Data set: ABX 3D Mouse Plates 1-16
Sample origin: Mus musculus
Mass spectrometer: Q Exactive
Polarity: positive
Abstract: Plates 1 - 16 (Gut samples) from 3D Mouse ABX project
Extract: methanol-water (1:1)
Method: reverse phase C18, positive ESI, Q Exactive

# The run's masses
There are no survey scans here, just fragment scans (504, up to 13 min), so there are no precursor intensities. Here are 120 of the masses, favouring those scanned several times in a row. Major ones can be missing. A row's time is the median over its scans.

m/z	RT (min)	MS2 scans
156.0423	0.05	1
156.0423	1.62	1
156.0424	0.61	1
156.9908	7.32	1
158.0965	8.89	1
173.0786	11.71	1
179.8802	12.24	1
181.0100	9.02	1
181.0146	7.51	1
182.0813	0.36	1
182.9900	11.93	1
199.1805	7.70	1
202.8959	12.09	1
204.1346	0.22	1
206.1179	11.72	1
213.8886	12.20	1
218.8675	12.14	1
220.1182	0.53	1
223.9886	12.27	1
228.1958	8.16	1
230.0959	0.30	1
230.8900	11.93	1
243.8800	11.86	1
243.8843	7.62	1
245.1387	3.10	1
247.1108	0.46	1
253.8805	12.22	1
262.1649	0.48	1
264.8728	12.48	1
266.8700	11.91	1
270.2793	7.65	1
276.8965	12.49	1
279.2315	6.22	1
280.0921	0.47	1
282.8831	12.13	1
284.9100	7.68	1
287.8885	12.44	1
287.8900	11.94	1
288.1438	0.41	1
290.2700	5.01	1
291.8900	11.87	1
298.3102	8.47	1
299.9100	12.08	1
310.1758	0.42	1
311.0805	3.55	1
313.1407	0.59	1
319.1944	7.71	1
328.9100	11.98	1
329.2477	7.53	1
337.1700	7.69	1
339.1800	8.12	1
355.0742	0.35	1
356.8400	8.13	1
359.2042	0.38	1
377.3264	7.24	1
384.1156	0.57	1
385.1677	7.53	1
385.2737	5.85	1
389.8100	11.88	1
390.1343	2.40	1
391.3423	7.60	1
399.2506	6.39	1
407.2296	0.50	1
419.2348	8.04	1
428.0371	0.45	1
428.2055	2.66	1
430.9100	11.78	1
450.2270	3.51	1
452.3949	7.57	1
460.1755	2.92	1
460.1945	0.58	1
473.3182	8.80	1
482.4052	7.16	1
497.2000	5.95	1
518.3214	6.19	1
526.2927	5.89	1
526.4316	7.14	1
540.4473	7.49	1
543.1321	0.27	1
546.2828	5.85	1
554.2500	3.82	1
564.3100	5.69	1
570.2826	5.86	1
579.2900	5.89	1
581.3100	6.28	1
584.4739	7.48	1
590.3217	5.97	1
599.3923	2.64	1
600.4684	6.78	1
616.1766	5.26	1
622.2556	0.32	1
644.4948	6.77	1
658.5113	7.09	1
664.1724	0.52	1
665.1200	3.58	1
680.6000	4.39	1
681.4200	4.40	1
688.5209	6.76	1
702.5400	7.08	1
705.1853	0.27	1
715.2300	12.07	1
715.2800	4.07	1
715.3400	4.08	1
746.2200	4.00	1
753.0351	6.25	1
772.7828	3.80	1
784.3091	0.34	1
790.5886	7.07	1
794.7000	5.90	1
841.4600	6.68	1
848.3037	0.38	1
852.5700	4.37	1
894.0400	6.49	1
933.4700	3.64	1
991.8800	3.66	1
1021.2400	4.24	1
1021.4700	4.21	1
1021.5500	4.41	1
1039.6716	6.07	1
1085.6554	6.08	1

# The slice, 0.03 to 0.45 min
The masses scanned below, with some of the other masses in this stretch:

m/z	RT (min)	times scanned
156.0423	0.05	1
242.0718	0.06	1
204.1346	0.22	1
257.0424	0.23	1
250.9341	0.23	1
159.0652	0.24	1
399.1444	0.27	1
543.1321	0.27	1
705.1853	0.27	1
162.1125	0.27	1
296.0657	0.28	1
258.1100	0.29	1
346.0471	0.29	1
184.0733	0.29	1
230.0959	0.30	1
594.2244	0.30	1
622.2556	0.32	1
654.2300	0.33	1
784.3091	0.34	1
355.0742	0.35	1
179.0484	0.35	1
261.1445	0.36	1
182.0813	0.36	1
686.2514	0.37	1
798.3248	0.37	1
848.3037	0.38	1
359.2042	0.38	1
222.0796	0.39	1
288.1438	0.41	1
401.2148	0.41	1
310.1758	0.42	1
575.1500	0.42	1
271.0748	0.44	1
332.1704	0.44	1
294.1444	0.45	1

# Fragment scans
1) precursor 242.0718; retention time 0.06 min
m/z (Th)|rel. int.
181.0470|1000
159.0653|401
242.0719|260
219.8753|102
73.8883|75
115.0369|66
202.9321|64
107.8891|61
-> [M+Na]+ of C9H14O6, probably triacetin, CC(=O)OCC(COC(C)=O)OC(C)=O. Class: Glycerolipids. What was isolated is the M+1 isotope of that ion.

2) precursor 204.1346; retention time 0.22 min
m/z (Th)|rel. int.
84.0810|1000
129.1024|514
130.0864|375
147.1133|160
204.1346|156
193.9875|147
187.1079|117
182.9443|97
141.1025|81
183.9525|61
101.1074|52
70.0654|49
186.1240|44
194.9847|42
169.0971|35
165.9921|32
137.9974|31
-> Likely GK dipeptide, NCCCCC(NC(=O)CN)C(=O)O or a close isomer (C8H17N3O3, [M+H]+).
Assigned peaks: 70.0654 C4H8N+ | 84.0810 C5H10N+ | 101.1074 C5H13N2+ | 129.1024 C6H13N2O+ (C2H5NO2 lost) | 130.0864 C6H12NO2+ (C2H6N2O lost) | 141.1025 C7H13N2O+ (CH5NO2 lost) | 147.1133 C6H15N2O2+ (C2H3NO lost) | 186.1240 C8H16N3O2+ (H2O lost) | 187.1079 C8H15N2O3+ (NH3 lost) | 204.1346 C8H18N3O3+ (precursor)

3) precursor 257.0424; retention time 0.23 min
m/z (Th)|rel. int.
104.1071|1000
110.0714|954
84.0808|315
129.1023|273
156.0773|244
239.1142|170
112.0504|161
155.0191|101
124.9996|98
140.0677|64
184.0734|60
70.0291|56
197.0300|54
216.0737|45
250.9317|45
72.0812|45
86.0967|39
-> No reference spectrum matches. Formula: undetermined. Small ions: 112.0504 C4H6N3O+, 110.0714 C5H8N3+, 70.0291 C3H4NO+.

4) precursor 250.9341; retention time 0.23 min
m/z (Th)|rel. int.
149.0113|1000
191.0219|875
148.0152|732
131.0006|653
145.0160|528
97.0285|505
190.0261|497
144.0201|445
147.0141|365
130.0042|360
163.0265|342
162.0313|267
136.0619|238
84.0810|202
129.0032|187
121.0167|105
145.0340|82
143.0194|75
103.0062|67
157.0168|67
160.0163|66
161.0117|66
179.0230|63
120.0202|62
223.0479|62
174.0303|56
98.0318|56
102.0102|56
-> Reads as inorganic or metal-containing ion. A better scan would help confirm this.

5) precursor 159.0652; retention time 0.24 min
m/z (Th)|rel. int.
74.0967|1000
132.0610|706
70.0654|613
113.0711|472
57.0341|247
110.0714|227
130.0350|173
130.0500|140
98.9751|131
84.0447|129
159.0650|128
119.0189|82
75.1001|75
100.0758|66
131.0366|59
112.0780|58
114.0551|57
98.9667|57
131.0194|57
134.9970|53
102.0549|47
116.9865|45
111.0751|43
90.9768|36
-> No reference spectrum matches. Formula: undetermined. Small ions: 130.0500 C5H8NO3+, 114.0551 C5H8NO2+, 113.0711 C5H9N2O+, 110.0714 C5H8N3+, 84.0447 C4H6NO+, 57.0341 C3H5O+.

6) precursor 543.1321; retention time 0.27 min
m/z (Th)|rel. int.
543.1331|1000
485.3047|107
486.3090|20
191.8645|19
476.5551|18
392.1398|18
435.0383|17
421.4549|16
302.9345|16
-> Composition C21H28NaO15+; not identified further. A better scan would help confirm this.

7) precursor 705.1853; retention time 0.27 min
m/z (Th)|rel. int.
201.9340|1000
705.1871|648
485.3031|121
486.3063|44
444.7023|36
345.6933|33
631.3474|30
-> Composition C27H38NaO20+; not identified further. A better scan would help confirm this. Much of the strong signal is not assigned to this ion.

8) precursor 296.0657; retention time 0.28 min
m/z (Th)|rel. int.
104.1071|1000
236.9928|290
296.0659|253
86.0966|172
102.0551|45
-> [M+K]+ of C8H20NO6P, probably Glycero-3-phosphocholine, C[N+](C)(C)CCOP(=O)([O-])OCC(O)CO.
Chance of each structure for C8H20NO6P [M+K]+: Glycero-3-phosphocholine, C[N+](C)(C)CCOP(=O)([O-])OCC(O)CO (87%) | other (13%)
Assigned peaks: 86.0966 C5H12N+ | 102.0551 C4H8NO2+ | 104.1071 C5H14NO+ choline | 236.9928 C5H11KO6P+ from *CCOP(=O)([O-])OCC(O)CO | 296.0659 C8H20KNO6P+ (precursor)

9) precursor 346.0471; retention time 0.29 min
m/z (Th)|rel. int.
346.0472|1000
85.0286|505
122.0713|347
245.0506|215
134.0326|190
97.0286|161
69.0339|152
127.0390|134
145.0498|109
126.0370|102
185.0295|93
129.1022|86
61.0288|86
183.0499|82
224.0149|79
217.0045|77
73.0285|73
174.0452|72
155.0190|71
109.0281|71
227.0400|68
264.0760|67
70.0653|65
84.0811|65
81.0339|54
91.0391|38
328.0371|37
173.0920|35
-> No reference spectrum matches. Formula: undetermined. Precursor loses C5H7NO3 to 217.0045. Small ions: 145.0498 C6H9O4+, 129.1022 C6H13N2O+, 127.0390 C6H7O3+, 122.0713 C6H8N3+, 97.0286 C5H5O2+, 91.0391 C3H7O3+, 85.0286 C4H5O2+, 84.0811 C5H10N+, 81.0339 C5H5O+, 73.0285 C3H5O2+, 70.0653 C4H8N+, 69.0339 C4H5O+, 61.0288 C2H5O2+.

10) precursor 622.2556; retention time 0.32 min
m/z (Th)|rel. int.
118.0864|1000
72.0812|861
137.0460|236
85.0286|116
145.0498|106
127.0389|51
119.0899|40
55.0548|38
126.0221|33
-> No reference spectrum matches. Formula: undetermined. Small ions: 145.0498 C6H9O4+, 137.0460 C5H5N4O+, 127.0389 C6H7O3+, 118.0864 C5H12NO2+, 85.0286 C4H5O2+, 72.0812 C4H10N+.

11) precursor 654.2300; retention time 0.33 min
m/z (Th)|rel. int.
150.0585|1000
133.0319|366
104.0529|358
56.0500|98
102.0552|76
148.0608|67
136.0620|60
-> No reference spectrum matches. Formula: undetermined. Small ions: 148.0608 C5H10NO4+, 136.0620 C5H6N5+, 102.0552 C4H8NO2+, 56.0500 C3H6N+.

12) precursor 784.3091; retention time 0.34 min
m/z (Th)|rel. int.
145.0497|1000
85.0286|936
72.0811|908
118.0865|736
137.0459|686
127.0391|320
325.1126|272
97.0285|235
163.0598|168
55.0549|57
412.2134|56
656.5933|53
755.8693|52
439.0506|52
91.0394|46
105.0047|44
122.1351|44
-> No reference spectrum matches. Formula: undetermined. Small ions: 145.0497 C6H9O4+, 137.0459 C5H5N4O+, 127.0391 C6H7O3+, 118.0865 C5H12NO2+, 97.0285 C5H5O2+, 85.0286 C4H5O2+, 72.0811 C4H10N+, 55.0549 C4H7+.

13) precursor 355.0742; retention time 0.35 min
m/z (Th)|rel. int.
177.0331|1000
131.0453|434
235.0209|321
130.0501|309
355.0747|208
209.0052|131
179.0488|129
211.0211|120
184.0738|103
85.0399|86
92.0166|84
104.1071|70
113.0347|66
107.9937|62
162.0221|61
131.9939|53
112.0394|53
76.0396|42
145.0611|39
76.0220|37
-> Likely Cys-Gly disulfide, NC(CSSCC(N)C(=O)NCC(=O)O)C(=O)NCC(=O)O or a close isomer (C10H18N4O6S2, [M+H]+). Class: Carboxylic acids and derivatives.
Assigned peaks: 76.0396 C2H6NO2+ | 85.0399 C3H5N2O+ | 92.0166 C2H6NOS+ | 104.1071 C5H14NO+ | 112.0394 C5H6NO2+ | 113.0347 C4H5N2O2+ | 130.0501 C5H8NO3+ | 131.0453 C4H7N2O3+ | 131.9939 C4H6NS2+ | 162.0221 C5H8NO3S+ | 177.0331 C5H9N2O3S+ | 179.0488 C5H11N2O3S+ | 209.0052 C5H9N2O3S2+ | 211.0211 C5H11N2O3S2+ | 235.0209 C7H11N2O3S2+ | 355.0747 C10H19N4O6S2+ (precursor)

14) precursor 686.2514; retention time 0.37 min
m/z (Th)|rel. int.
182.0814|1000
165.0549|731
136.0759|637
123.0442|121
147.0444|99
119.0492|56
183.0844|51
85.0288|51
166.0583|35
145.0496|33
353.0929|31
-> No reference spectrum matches. Formula: undetermined. Small ions: 136.0759 C8H10NO+, 123.0442 C7H7O2+, 85.0288 C4H5O2+.

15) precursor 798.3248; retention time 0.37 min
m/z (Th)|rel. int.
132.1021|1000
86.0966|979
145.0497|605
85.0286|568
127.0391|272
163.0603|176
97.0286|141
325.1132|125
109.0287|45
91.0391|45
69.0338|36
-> Ion formula probably C30H56NO23+.
Assigned peaks: 85.0286 C4H5O2+ | 86.0966 C5H12N+ | 91.0391 C3H7O3+ | 97.0286 C5H5O2+ | 109.0287 C6H5O2+ | 127.0391 C6H7O3+ | 132.1021 C6H14NO2+ | 145.0497 C6H9O4+ | 163.0603 C6H11O5+ | 325.1132 C12H21O10+

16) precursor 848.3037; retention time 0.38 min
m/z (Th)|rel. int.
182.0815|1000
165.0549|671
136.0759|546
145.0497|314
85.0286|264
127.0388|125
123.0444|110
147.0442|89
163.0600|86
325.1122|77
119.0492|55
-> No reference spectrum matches. Formula: undetermined. Small ions: 145.0497 C6H9O4+, 136.0759 C8H10NO+, 127.0388 C6H7O3+, 123.0444 C7H7O2+, 85.0286 C4H5O2+.

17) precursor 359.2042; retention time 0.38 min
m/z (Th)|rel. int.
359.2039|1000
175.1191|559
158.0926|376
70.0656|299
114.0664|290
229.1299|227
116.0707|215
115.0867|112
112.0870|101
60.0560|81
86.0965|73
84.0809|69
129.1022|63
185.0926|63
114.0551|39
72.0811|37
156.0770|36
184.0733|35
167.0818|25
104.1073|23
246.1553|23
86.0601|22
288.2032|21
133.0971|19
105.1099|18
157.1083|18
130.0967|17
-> Ion C14H27N6O5+, likely [M+H]+ of C14H26N6O5; structure open.
Assigned peaks: 70.0656 C4H8N+ | 72.0811 C4H10N+ | 84.0809 C5H10N+ | 86.0965 C5H12N+ | 104.1073 C5H14NO+ | 112.0870 C5H10N3+ | 114.0551 C5H8NO2+ | 114.0664 C4H8N3O+ | 115.0867 C5H11N2O+ | 116.0707 C5H10NO2+ | 129.1022 C6H13N2O+ | 156.0770 C6H10N3O2+ | 158.0926 C6H12N3O2+ | 167.0818 C8H11N2O2+ | 175.1191 C6H15N4O2+ | 185.0926 C8H13N2O3+ | 229.1299 C9H17N4O3+ | 359.2039 C14H27N6O5+ (precursor)

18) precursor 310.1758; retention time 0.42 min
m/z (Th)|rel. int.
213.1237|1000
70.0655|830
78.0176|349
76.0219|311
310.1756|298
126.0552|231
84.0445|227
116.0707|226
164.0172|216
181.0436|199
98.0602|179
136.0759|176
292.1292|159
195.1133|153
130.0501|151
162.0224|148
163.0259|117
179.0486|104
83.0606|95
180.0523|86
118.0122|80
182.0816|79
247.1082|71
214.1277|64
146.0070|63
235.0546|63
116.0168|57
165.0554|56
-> Likely Pro-Pro-Pro, O=C(O)C1CCCN1C(=O)C1CCCN1C(=O)C1CCCN1 or a close isomer (C15H23N3O4, [M+H]+). Class: Polypeptides.
Assigned peaks: 70.0655 C4H8N+ | 83.0606 C4H7N2+ | 84.0445 C4H6NO+ | 98.0602 C5H8NO+ | 116.0707 C5H10NO2+ | 126.0552 C6H8NO2+ | 130.0501 C5H8NO3+ | 136.0759 C8H10NO+ | 163.0259 C8H5NO3+• | 165.0554 C9H9O3+ | 182.0816 C9H12NO3+ | 195.1133 C10H15N2O2+ | 213.1237 C10H17N2O3+ (C5H7NO lost) | 247.1082 C13H15N2O3+ | 310.1756 C15H24N3O4+ (precursor)

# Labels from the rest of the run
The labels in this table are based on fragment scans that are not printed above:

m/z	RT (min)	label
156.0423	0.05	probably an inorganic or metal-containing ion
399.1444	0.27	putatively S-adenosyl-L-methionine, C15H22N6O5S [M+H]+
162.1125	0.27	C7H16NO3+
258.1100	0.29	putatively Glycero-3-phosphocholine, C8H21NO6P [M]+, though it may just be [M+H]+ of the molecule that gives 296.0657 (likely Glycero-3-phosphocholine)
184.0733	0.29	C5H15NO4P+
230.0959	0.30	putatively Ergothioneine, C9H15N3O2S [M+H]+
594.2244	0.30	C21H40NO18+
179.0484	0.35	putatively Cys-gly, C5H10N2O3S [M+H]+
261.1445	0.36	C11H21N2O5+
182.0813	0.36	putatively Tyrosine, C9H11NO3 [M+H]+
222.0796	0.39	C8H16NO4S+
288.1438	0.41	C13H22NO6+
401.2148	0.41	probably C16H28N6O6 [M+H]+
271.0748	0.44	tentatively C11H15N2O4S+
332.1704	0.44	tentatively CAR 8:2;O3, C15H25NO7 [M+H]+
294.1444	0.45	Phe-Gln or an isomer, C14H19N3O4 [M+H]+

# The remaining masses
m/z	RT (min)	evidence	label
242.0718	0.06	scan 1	perhaps an isotope peak of C9H14NaO6+
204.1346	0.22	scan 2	likely GK dipeptide or an isomer, C8H17N3O3 [M+H]+
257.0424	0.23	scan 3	unknown
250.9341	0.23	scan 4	probably an inorganic or metal-containing ion
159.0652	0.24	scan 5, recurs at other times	unknown (perhaps background, or a peak's tail)
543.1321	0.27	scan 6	probably C21H28NaO15+
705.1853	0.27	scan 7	probably C27H38NaO20+ (the spectrum may be mixed)
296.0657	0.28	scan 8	likely Glycero-3-phosphocholine, C8H20NO6P [M+K]+
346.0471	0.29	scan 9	unknown
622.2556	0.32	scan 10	unknown
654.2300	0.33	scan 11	unknown
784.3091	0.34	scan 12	unknown
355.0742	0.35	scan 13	likely Cys-Gly disulfide or an isomer, C10H18N4O6S2 [M+H]+
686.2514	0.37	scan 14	unknown
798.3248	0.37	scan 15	tentatively C30H56NO23+
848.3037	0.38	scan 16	unknown
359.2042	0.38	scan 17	probably C14H26N6O5 [M+H]+
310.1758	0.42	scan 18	likely Pro-Pro-Pro or an isomer, C15H23N3O4 [M+H]+
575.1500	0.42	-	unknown